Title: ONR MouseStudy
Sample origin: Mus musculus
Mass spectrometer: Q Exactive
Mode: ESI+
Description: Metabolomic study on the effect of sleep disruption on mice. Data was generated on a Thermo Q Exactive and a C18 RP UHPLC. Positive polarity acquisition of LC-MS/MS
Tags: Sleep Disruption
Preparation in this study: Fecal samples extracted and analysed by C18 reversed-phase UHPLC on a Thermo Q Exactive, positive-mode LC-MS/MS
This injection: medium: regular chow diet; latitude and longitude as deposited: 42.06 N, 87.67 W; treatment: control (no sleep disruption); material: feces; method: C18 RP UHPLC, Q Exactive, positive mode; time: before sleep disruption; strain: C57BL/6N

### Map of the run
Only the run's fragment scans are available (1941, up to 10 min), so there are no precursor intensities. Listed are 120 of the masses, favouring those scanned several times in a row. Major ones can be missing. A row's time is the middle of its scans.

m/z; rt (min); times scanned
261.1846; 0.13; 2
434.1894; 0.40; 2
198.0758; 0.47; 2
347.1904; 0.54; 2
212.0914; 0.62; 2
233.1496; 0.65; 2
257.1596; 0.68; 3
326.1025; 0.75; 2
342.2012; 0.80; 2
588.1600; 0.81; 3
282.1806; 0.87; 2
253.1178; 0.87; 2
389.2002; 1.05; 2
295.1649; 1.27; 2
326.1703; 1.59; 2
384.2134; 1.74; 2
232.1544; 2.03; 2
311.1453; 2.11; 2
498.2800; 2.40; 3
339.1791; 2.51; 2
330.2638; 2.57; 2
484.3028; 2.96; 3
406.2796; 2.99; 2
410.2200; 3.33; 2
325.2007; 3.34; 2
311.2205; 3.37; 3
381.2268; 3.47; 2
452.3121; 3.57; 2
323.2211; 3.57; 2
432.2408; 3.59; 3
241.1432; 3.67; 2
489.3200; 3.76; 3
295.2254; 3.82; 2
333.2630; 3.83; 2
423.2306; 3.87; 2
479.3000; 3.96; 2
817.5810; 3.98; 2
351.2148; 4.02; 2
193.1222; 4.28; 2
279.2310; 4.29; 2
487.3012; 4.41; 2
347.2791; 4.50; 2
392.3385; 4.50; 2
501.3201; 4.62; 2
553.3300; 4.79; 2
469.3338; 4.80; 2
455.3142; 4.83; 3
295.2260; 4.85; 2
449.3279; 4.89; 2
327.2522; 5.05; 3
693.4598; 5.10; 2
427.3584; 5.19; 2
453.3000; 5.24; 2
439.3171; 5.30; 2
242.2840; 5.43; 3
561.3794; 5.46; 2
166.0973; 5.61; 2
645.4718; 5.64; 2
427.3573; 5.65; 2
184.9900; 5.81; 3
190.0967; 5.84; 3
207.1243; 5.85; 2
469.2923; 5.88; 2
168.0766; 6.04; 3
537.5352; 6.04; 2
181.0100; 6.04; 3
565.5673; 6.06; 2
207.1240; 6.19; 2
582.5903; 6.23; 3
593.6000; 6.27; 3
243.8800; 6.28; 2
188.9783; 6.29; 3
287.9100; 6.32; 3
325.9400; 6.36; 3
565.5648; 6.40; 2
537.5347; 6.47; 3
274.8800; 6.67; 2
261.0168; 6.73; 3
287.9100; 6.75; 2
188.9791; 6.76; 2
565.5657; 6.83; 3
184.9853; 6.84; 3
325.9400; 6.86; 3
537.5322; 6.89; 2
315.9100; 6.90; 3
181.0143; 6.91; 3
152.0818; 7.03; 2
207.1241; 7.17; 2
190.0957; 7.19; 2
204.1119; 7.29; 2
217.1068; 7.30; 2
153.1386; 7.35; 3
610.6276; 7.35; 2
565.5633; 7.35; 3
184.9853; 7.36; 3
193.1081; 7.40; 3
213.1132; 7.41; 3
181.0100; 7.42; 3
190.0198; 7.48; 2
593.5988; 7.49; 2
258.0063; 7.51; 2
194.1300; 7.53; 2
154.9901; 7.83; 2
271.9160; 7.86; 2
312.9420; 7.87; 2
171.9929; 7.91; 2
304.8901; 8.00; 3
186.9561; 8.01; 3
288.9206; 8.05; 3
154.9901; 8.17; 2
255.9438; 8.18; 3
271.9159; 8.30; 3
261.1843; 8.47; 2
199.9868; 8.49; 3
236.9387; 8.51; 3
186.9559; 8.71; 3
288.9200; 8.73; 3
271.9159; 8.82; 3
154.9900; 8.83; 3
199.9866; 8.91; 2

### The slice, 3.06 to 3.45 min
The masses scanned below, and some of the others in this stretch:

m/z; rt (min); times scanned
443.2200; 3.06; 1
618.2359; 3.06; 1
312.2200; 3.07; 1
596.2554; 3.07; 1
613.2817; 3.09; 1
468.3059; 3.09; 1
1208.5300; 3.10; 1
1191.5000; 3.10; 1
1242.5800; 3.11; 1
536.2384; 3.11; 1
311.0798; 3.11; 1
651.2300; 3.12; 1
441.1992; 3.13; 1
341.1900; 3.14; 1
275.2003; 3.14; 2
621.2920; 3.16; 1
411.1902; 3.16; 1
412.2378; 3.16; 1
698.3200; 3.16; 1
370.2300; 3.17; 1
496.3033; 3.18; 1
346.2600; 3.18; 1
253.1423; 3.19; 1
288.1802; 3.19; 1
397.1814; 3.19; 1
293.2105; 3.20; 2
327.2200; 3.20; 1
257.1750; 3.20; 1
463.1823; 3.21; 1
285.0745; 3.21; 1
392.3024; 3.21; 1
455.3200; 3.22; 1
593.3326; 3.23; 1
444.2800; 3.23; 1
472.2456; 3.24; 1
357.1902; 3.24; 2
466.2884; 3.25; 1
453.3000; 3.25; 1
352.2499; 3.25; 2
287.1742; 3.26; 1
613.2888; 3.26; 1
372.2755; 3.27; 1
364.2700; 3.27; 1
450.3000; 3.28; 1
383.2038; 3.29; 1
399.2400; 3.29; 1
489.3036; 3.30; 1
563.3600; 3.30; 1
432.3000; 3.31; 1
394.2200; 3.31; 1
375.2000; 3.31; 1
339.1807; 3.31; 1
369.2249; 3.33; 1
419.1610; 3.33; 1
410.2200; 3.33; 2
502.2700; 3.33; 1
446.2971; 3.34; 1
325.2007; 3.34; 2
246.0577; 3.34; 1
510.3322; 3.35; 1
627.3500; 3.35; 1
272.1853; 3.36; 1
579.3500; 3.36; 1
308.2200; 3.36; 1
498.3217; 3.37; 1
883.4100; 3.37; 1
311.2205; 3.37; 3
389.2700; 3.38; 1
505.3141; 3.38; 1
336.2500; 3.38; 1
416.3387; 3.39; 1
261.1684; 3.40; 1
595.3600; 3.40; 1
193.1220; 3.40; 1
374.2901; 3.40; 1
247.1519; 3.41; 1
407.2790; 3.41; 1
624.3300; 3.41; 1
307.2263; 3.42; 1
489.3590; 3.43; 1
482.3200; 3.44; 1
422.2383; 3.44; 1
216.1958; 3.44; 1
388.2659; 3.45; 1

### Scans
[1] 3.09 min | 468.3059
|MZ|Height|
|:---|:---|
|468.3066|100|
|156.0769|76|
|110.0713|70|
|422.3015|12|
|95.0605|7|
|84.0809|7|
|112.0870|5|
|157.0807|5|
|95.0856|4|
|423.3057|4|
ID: Ion C24H42N3O6+, likely [M+H]+ of C24H41N3O6; structure open. Likely class: Carboxylic acids and derivatives.
Peaks: 84.0809 = C5H10N+ | 95.0605 = C5H7N2+ | 95.0856 = C7H11+ | 110.0713 = C5H8N3+ | 112.0870 = C5H10N3+ | 156.0769 = C6H10N3O2+ | 422.3015 = C23H40N3O4+ | 468.3066 = precursor

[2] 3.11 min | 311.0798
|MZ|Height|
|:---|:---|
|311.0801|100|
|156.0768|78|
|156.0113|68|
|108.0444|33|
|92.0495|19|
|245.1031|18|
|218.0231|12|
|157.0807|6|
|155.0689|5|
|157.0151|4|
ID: C12H14N4O4S, seen as [M+H]+. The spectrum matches Sulfadimethoxine, COc1cc(NS(=O)(=O)c2ccc(N)cc2)nc(OC)n1 (MSI level 2). The spectrum does not separate it from Sulfadoxine (COc1ncnc(NS(=O)(=O)c2ccc(N)cc2)c1OC). Belongs to Benzenoids / Benzene and substituted derivatives.
Peaks: 92.0495 = C6H6N+ | 108.0444 = C6H6NO+ | 156.0113 = C6H6NO2S+ | 156.0768 = C6H10N3O2+ | 218.0231 = C6H8N3O4S+ | 245.1031 = C12H13N4O2+ | 311.0801 = precursor

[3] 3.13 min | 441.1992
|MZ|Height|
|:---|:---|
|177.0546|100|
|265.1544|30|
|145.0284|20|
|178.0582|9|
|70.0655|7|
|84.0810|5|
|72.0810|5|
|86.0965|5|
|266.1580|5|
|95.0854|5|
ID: Tentative: Diferuloyl putrescine (C24H28N2O6, [M+H]+), COc1cc(C=CC(=O)NCCCCNC(=O)C=Cc2ccc(O)c(OC)c2)ccc1O, or a close isomer. Belongs to Benzenoids > Phenols.
Peaks: 145.0284 = C9H5O2+ | 177.0546 = C10H9O3+ | 265.1544 = C14H21N2O3+

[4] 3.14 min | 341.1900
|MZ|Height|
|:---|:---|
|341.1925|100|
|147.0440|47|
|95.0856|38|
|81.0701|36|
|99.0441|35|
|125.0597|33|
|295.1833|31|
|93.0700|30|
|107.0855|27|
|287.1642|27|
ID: Losses from the precursor: CH2O2 to 295.1833. Small ions: 107.0855 C8H11+, 95.0856 C7H11+, 93.0700 C7H9+, 81.0701 C6H9+. Formula candidates: C17H29N2O3S+, score 0.45. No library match.

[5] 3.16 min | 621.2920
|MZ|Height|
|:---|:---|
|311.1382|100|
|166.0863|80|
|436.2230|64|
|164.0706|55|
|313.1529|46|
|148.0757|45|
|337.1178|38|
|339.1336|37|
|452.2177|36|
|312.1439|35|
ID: Ion C33H41N4O8+, likely [M+H]+ of C33H40N4O8; structure open. Likely class: Tetrapyrroles and derivatives.
Peaks: 148.0757 = C9H10NO+ | 164.0706 = C9H10NO2+ | 166.0863 = C9H12NO2+ | 311.1382 = C18H19N2O3+ | 337.1178 = C19H17N2O4+ | 339.1336 = C19H19N2O4+ | 436.2230 = C25H30N3O4+ | 452.2177 = C25H30N3O5+

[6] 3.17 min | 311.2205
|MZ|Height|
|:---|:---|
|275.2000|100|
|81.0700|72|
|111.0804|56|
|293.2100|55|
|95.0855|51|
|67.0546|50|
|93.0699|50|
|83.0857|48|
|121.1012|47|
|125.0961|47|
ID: Composition C18H31O4+; not identified further.
Peaks: 67.0546 = C5H7+ | 81.0700 = C6H9+ | 83.0857 = C6H11+ | 93.0699 = C7H9+ | 95.0855 = C7H11+ | 111.0804 = C7H11O+ | 125.0961 = C8H13O+ | 275.2000 = C18H27O2+ | 293.2100 = C18H29O3+

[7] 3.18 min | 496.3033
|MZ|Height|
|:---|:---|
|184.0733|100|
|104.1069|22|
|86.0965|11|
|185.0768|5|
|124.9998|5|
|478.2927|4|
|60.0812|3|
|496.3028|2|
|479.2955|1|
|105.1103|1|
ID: [M+H]+ of PC 15:0, C23H46NO8P.
Peaks: 86.0965 = C5H12N+ | 104.1069 = C5H14NO+ | 124.9998 = C2H6O4P+ | 184.0733 = C5H15NO4P+ | 496.3028 = precursor

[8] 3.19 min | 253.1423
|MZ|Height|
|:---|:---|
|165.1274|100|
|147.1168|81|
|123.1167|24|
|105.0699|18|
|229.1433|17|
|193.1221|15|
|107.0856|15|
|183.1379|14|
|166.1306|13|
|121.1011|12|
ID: Composition C14H21O4+; not identified further.
Peaks: 105.0699 = C8H9+ | 107.0856 = C8H11+ | 123.1167 = C9H15+ | 147.1168 = C11H15+ | 165.1274 = C11H17O+ | 183.1379 = C11H19O2+ | 193.1221 = C12H17O2+

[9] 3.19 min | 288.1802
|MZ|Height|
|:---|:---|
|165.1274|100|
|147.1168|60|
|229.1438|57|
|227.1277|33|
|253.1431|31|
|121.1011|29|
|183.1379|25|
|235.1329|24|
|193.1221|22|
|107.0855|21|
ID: Ion C14H26NO5+, likely [M+NH4]+ of C14H22O5; structure open.
Peaks: 107.0855 = C8H11+ | 147.1168 = C11H15+ | 165.1274 = C11H17O+ | 183.1379 = C11H19O2+ | 193.1221 = C12H17O2+ | 227.1277 = C12H19O4+ | 229.1438 = C12H21O4+ | 235.1329 = C14H19O3+ | 253.1431 = C14H21O4+

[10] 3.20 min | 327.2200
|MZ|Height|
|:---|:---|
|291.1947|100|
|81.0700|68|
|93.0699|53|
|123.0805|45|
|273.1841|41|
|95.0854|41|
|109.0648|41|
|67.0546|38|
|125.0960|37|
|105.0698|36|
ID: Small ions: 105.0698 C8H9+, 95.0854 C7H11+, 93.0699 C7H9+, 81.0700 C6H9+, 67.0546 C5H7+. Formula: undetermined. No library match.

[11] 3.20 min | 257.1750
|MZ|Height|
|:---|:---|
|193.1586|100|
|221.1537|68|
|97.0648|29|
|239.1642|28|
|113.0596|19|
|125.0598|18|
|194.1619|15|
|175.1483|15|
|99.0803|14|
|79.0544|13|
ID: Composition C14H25O4+; not identified further.
Peaks: 79.0544 = C6H7+ | 97.0648 = C6H9O+ | 99.0803 = C6H11O+ | 113.0596 = C6H9O2+ | 125.0598 = C7H9O2+ | 175.1483 = C13H19+ | 193.1586 = C13H21O+ | 221.1537 = C14H21O2+ | 239.1642 = C14H23O3+

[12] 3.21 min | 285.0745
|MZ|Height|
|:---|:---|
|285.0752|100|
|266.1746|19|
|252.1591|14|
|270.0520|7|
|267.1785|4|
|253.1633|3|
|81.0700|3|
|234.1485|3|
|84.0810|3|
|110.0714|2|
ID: Small ions: 84.0810 C5H10N+, 81.0700 C6H9+. Formula: undetermined. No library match.

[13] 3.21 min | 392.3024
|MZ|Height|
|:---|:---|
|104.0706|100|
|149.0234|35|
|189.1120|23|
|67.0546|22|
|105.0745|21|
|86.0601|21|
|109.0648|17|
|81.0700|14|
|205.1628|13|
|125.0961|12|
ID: Small ions: 104.0706 C4H10NO2+, 86.0601 C4H8NO+, 81.0700 C6H9+, 67.0546 C5H7+. Formula: undetermined. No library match.

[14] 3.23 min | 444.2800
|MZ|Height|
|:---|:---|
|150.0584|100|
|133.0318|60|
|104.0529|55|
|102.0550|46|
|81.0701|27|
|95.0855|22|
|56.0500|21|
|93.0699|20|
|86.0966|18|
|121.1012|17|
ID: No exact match. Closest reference: FA 18:3 amide of methionine ([M+H]+ 410.2723), shifted by +34.0055 (+H2O2). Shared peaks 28, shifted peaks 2. That gives C23H41NO5S ([M+H]+). The scaffold is a hypothesis.
Peaks: 56.0500 = C3H6N+ | 81.0701 = C6H9+ | 86.0966 = C5H12N+ | 93.0699 = C7H9+ | 95.0855 = C7H11+ | 102.0550 = C4H8NO2+ | 104.0529 = C4H10NS+ | 133.0318 = C5H9O2S+ | 150.0584 = C5H12NO2S+

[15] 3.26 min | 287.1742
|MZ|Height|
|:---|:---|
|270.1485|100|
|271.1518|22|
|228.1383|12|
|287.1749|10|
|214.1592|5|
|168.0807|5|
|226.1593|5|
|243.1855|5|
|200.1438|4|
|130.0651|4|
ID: Ion C17H23N2O2+, likely [M+H]+ of C17H22N2O2; structure open.
Peaks: 168.0807 = C12H10N+ | 200.1438 = C14H18N+ | 214.1592 = C15H20N+ | 226.1593 = C16H20N+ | 228.1383 = C15H18NO+ | 243.1855 = C16H23N2+ | 270.1485 = C17H20NO2+ | 287.1749 = precursor

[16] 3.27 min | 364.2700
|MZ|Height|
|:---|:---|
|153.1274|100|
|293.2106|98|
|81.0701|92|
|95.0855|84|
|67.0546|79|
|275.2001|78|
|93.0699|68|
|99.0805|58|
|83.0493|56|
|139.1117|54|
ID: Composition C18H38NO6+; not identified further. Likely class: Fatty Acyls.
Peaks: 67.0546 = C5H7+ | 81.0701 = C6H9+ | 83.0493 = C5H7O+ | 93.0699 = C7H9+ | 95.0855 = C7H11+ | 99.0805 = C6H11O+ | 139.1117 = C9H15O+ | 153.1274 = C10H17O+ | 275.2001 = C18H27O2+ | 293.2106 = C18H29O3+

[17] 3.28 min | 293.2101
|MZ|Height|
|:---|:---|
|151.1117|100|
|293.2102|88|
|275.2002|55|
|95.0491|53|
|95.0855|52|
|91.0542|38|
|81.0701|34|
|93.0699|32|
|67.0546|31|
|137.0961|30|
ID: Composition C18H29O3+; not identified further.
Peaks: 67.0546 = C5H7+ | 81.0701 = C6H9+ | 91.0542 = C7H7+ | 93.0699 = C7H9+ | 95.0491 = C6H7O+ | 95.0855 = C7H11+ | 137.0961 = C9H13O+ | 151.1117 = C10H15O+ | 275.2002 = C18H27O2+ | 293.2102 = precursor

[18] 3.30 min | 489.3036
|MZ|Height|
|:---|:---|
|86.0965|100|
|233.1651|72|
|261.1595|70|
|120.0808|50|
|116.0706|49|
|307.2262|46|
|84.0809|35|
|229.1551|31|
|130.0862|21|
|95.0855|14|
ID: Ion C26H41N4O5+, likely [M+H]+ of C26H40N4O5; structure open. Likely class: Polypeptides.
Peaks: 84.0809 = C5H10N+ | 86.0965 = C5H12N+ | 95.0855 = C7H11+ | 116.0706 = C5H10NO2+ | 120.0808 = C8H10N+ | 130.0862 = C6H12NO2+ | 229.1551 = C11H21N2O3+ | 233.1651 = C14H21N2O+ | 261.1595 = C15H21N2O2+ | 307.2262 = C19H31O3+

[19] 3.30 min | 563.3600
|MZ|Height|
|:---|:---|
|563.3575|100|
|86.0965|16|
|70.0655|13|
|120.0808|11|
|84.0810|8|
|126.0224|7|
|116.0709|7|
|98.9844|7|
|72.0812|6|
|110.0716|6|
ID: Small ions: 120.0808 C8H10N+, 116.0709 C5H10NO2+, 86.0965 C5H12N+, 84.0810 C5H10N+, 72.0812 C4H10N+, 70.0655 C4H8N+. Commonly read as 120.0808 (phenylalanine immonium), 86.0965 (leucine or isoleucine immonium), 84.0810 (lysine or pipecolate immonium), though other structures fit. Formula: undetermined. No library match.

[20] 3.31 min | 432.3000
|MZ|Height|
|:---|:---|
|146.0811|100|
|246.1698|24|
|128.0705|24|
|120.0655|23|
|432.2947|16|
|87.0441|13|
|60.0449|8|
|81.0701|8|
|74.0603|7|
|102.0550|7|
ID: Small ions: 146.0811 C6H12NO3+, 120.0655 C4H10NO3+, 102.0550 C4H8NO2+, 87.0441 C4H7O2+, 81.0701 C6H9+, 74.0603 C3H8NO+, 60.0449 C2H6NO+. Formula: undetermined. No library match.

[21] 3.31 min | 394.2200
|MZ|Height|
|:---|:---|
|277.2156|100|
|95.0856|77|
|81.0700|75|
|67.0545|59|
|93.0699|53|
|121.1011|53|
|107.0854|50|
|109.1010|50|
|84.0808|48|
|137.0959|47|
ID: Ion formula probably C21H32NO6+. This scan alone may not settle the call.
Peaks: 67.0545 = C5H7+ | 81.0700 = C6H9+ | 93.0699 = C7H9+ | 95.0856 = C7H11+ | 107.0854 = C8H11+ | 109.1010 = C8H13+ | 137.0959 = C9H13O+ | 277.2156 = C18H29O2+

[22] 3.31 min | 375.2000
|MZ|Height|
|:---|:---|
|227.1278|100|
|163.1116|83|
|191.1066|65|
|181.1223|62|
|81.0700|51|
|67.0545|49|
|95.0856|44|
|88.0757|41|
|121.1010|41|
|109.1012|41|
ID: Small ions: 109.1012 C8H13+, 95.0856 C7H11+, 88.0757 C4H10NO+, 81.0700 C6H9+, 67.0545 C5H7+. Formula: undetermined. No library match.

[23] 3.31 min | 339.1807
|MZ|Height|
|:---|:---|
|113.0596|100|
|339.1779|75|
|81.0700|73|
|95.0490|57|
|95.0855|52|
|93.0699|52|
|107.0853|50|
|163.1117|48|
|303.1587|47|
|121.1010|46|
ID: Losses from the precursor: 2 H2O to 303.1587. Small ions: 107.0853 C8H11+, 95.0855 C7H11+, 93.0699 C7H9+, 81.0700 C6H9+. Formula candidates: C19H23N4O2+, score 0.31. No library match.

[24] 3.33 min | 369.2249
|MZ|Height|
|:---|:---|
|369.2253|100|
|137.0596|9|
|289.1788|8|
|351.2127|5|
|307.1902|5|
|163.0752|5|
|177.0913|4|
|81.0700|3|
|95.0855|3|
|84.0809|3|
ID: Losses from the precursor: H2O to 351.2127. Small ions: 95.0855 C7H11+, 84.0809 C5H10N+, 81.0700 C6H9+. Commonly read as 84.0809 (lysine or pipecolate immonium), though other structures fit. Formula: undetermined. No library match.

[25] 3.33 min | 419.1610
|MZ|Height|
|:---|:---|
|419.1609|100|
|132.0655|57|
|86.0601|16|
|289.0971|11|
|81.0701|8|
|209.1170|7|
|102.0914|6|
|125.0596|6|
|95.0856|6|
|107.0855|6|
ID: Ion C19H28N2NaO5S+, likely [M+Na]+ of C19H28N2O5S; structure open. Another ion of the same compound would help confirm this.
Peaks: 81.0701 = C6H9+ | 86.0601 = C4H8NO+ | 95.0856 = C7H11+ | 102.0914 = C5H12NO+ | 107.0855 = C8H11+ | 125.0596 = C7H9O2+ | 132.0655 = C5H10NO3+ | 209.1170 = C12H17O3+ | 289.0971 = C13H18N2NaO2S+ | 419.1609 = precursor

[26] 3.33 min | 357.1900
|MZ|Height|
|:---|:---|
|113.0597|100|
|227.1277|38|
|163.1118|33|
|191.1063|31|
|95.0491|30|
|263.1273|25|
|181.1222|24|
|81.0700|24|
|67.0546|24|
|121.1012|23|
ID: Small ions: 81.0700 C6H9+, 67.0546 C5H7+. Formula: undetermined. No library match.

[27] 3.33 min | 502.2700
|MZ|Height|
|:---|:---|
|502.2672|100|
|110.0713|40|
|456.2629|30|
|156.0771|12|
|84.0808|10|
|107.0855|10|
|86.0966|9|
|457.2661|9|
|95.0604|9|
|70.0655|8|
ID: Losses from the precursor: CH2O2 to 456.2629. Small ions: 107.0855 C8H11+, 95.0604 C5H7N2+, 86.0966 C5H12N+, 84.0808 C5H10N+, 70.0655 C4H8N+. Commonly read as 86.0966 (leucine or isoleucine immonium), 84.0808 (lysine or pipecolate immonium), 70.0655 (proline immonium), though other structures fit. Formula candidates: C30H36N3O4+, score 0.23. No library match.

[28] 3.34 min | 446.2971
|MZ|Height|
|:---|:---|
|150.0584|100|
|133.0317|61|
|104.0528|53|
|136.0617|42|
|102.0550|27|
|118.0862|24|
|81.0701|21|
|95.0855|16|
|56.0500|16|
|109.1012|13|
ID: Small ions: 118.0862 C5H12NO2+, 109.1012 C8H13+, 102.0550 C4H8NO2+, 95.0855 C7H11+, 81.0701 C6H9+, 56.0500 C3H6N+. Formula: undetermined. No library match.

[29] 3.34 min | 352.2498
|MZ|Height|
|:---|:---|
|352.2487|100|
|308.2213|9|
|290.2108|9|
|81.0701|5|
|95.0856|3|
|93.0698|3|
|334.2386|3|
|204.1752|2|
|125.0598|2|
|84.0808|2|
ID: Ion formula probably C20H34NO4+.
Peaks: 81.0701 = C6H9+ | 84.0808 = C5H10N+ | 93.0698 = C7H9+ | 95.0856 = C7H11+ | 125.0598 = C7H9O2+ | 204.1752 = C14H22N+ | 290.2108 = C18H28NO2+ | 308.2213 = C18H30NO3+ | 334.2386 = C20H32NO3+ | 352.2487 = precursor

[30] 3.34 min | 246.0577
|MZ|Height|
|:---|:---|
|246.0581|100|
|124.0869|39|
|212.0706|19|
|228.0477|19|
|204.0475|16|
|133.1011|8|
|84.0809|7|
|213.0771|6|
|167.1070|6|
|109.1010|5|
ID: Ion C13H12NO2S+, likely [M+H]+ of C13H11NO2S; structure open.

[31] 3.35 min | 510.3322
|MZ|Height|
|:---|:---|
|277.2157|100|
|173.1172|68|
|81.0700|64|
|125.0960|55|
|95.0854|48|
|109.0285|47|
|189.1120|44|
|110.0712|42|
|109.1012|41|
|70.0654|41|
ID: Composition C24H48NO10+; not identified further.
Peaks: 81.0700 = C6H9+ | 95.0854 = C7H11+ | 109.0285 = C6H5O2+ | 109.1012 = C8H13+ | 125.0960 = C8H13O+ | 173.1172 = C9H17O3+ | 189.1120 = C9H17O4+ | 277.2157 = C18H29O2+

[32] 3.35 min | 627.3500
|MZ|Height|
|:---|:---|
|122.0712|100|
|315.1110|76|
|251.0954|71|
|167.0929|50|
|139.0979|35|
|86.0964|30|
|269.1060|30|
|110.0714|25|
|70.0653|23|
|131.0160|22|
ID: Small ions: 86.0964 C5H12N+, 70.0653 C4H8N+. Commonly read as 86.0964 (leucine or isoleucine immonium), 70.0653 (proline immonium), though other structures fit. Formula: undetermined. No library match.

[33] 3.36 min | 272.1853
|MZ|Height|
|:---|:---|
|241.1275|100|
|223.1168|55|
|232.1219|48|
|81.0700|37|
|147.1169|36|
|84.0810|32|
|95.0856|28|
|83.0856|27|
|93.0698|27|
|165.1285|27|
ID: Ion formula probably C14H26NO4+.
Peaks: 81.0700 = C6H9+ | 83.0856 = C6H11+ | 93.0698 = C7H9+ | 95.0856 = C7H11+ | 147.1169 = C11H15+ | 165.1285 = C11H17O+

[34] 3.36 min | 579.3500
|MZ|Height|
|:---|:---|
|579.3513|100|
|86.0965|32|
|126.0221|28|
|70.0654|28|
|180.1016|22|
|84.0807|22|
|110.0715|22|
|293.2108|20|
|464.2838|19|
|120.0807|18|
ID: Small ions: 120.0807 C8H10N+, 86.0965 C5H12N+, 84.0807 C5H10N+, 70.0654 C4H8N+. Commonly read as 120.0807 (phenylalanine immonium), 86.0965 (leucine or isoleucine immonium), 84.0807 (lysine or pipecolate immonium), though other structures fit. Formula: undetermined. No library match.

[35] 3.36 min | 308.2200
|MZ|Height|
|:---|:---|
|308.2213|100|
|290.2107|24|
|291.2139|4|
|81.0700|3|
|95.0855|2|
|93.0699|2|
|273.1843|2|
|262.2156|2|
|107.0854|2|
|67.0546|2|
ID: Composition C18H30NO3+; not identified further.
Peaks: 67.0546 = C5H7+ | 81.0700 = C6H9+ | 93.0699 = C7H9+ | 95.0855 = C7H11+ | 107.0854 = C8H11+ | 262.2156 = C17H28NO+ | 273.1843 = C18H25O2+ | 290.2107 = C18H28NO2+ | 308.2213 = precursor

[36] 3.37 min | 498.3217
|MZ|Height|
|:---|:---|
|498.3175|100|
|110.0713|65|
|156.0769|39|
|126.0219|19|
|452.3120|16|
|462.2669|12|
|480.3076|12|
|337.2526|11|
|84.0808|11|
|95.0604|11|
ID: Small ions: 95.0604 C5H7N2+, 84.0808 C5H10N+. Commonly read as 84.0808 (lysine or pipecolate immonium), though other structures fit. Formula: undetermined. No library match.

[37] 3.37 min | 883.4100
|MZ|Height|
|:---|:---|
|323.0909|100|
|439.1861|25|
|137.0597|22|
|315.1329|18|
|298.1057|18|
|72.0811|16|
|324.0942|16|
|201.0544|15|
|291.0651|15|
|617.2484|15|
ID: Small ions: 72.0811 C4H10N+. Formula: undetermined. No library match.

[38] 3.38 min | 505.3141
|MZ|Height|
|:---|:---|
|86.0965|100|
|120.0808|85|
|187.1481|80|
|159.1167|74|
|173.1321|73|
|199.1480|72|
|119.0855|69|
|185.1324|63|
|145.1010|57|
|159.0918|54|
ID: Level 4: C28H39F3N4O | [M+H]+.
Peaks: 86.0965 = C5H12N+ | 173.1321 = C13H17+

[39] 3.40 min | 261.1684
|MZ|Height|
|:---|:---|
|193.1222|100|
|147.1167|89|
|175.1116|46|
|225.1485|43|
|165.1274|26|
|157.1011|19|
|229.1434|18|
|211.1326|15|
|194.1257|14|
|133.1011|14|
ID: Ion C13H25O5+, likely [M+H]+ of C13H24O5; structure open.
Ranked candidates for C13H24O5 [M+H]+: COC(=O)CCCCCCCCC(O)CC(=O)O (in silico), p=8% | 3-methoxydodecanedioic acid, COC(CCCCCCCCC(=O)O)CC(=O)O, p=4% | something else, p=88%
Peaks: 147.1167 = C11H15+ | 157.1011 = C12H13+ | 165.1274 = C11H17O+ | 175.1116 = C12H15O+ | 193.1222 = C12H17O2+ | 211.1326 = C12H19O3+ | 225.1485 = C13H21O3+ | 229.1434 = C12H21O4+

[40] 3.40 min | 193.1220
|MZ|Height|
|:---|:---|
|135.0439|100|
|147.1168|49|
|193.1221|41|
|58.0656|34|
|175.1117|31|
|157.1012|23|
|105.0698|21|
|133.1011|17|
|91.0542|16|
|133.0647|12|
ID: Composition C12H17O2+; not identified further.
Peaks: 91.0542 = C7H7+ | 105.0698 = C8H9+ | 133.0647 = C9H9O+ | 135.0439 = C8H7O2+ | 147.1168 = C11H15+ | 157.1012 = C12H13+ | 175.1117 = C12H15O+ | 193.1221 = precursor

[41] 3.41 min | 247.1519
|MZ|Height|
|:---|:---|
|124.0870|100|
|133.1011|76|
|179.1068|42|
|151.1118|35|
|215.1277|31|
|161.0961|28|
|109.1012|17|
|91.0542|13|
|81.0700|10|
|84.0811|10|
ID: Small ions: 109.1012 C8H13+, 91.0542 C7H7+, 84.0811 C5H10N+, 81.0700 C6H9+. Formula: undetermined. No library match.

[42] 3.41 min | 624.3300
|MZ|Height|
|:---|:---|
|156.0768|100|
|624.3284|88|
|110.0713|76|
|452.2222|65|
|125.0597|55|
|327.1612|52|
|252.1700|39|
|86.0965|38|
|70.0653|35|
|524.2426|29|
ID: Small ions: 86.0965 C5H12N+, 70.0653 C4H8N+. Commonly read as 86.0965 (leucine or isoleucine immonium), 70.0653 (proline immonium), though other structures fit. Formula candidates: C32H51NO9P+, score 0.09. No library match.

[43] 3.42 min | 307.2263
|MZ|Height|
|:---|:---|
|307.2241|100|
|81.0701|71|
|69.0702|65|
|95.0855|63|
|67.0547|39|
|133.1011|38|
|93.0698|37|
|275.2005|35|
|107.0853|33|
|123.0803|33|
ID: Composition C19H31O3+; not identified further.
Peaks: 67.0547 = C5H7+ | 69.0702 = C5H9+ | 81.0701 = C6H9+ | 93.0698 = C7H9+ | 95.0855 = C7H11+ | 107.0853 = C8H11+ | 123.0803 = C8H11O+ | 275.2005 = C18H27O2+ | 307.2241 = precursor

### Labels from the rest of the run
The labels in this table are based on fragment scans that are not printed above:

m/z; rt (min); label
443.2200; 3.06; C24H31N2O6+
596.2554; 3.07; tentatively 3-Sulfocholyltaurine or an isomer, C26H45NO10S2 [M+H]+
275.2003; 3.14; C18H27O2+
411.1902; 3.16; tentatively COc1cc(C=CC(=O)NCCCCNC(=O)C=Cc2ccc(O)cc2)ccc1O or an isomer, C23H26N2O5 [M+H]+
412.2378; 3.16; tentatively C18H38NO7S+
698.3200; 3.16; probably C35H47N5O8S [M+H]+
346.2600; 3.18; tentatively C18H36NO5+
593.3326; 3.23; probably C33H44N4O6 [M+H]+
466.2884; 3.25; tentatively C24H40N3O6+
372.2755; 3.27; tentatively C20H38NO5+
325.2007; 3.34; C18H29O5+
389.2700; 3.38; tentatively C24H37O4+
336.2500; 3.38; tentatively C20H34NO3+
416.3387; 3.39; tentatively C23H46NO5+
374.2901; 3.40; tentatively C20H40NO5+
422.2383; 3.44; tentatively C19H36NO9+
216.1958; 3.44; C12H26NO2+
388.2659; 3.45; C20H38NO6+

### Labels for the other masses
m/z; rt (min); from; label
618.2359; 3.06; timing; probably [M+Na]+ of the molecule that gives 596.2554 (tentatively 3-Sulfocholyltaurine or an isomer)
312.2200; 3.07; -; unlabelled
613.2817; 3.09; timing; probably [M+NH4]+ of the molecule that gives 596.2554 (tentatively 3-Sulfocholyltaurine or an isomer)
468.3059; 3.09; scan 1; probably C24H41N3O6 [M+H]+
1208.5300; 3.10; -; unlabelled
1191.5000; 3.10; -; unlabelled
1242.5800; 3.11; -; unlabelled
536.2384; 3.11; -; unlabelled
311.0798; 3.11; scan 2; putatively Sulfadimethoxine or an isomer, C12H14N4O4S [M+H]+, often an added standard
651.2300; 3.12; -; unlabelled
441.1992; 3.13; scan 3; tentatively Diferuloyl putrescine or an isomer, C24H28N2O6 [M+H]+
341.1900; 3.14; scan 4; unlabelled
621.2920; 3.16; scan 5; probably C33H40N4O8 [M+H]+
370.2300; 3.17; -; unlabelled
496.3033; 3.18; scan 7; PC 15:0, C23H46NO8P [M+H]+
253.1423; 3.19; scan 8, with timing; probably [M+H-H2O]+ of the molecule that gives 288.1802 (C14H22O5)
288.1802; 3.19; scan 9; probably C14H22O5 [M+NH4]+
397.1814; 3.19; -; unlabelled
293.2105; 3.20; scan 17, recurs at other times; C18H29O3+ (perhaps background, or a peak's tail)
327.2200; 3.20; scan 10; unlabelled
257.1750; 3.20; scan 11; C14H25O4+
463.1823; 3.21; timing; probably [M+Na]+ of the molecule that gives 441.1992 (tentatively Diferuloyl putrescine or an isomer)
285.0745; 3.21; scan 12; unlabelled
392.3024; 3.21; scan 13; unlabelled
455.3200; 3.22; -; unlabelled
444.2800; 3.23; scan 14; probably C23H41NO5S [M+H]+
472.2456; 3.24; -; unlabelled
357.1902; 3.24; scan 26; unlabelled
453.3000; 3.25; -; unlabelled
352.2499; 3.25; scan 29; tentatively C20H34NO4+
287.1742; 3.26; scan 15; probably C17H22N2O2 [M+H]+
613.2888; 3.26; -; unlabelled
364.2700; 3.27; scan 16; C18H38NO6+
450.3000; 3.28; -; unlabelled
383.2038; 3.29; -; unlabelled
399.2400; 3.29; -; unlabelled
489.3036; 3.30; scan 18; probably C26H40N4O5 [M+H]+
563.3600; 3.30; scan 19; unlabelled
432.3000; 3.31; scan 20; unlabelled
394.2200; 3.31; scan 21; tentatively C21H32NO6+
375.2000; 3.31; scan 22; unlabelled
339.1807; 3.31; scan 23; unlabelled
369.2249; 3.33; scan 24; unlabelled
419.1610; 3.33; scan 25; probably C19H28N2O5S [M+Na]+
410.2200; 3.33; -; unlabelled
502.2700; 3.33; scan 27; unlabelled
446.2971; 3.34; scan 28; unlabelled
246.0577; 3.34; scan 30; probably C13H11NO2S [M+H]+
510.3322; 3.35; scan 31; C24H48NO10+
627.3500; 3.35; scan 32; unlabelled
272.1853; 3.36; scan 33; tentatively C14H26NO4+
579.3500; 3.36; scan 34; unlabelled
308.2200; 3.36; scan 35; C18H30NO3+
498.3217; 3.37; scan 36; unlabelled
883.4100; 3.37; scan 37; unlabelled
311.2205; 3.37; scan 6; C18H31O4+
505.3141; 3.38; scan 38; probably C28H39F3N4O [M+H]+
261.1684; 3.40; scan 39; probably C13H24O5 [M+H]+
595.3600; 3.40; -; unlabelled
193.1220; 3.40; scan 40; C12H17O2+
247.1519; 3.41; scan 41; unlabelled
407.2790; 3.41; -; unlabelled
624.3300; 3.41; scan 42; unlabelled
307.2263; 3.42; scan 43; C19H31O3+
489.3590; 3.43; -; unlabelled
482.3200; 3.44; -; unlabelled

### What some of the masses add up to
- At 3.07 min, 3 masses probably come from one molecule, tentatively 3-Sulfocholyltaurine or an isomer (C26H45NO10S2): 596.2554 [M+H]+, 618.2359 [M+Na]+ and 613.2817 [M+NH4]+.
- At 3.13 min, 2 masses probably come from one molecule, tentatively Diferuloyl putrescine or an isomer (C24H28N2O6): 441.1992 [M+H]+ and 463.1823 [M+Na]+.
- At 3.19 min, 2 masses probably come from one molecule, C14H22O5: 288.1802 [M+NH4]+ and 253.1423 [M+H-H2O]+.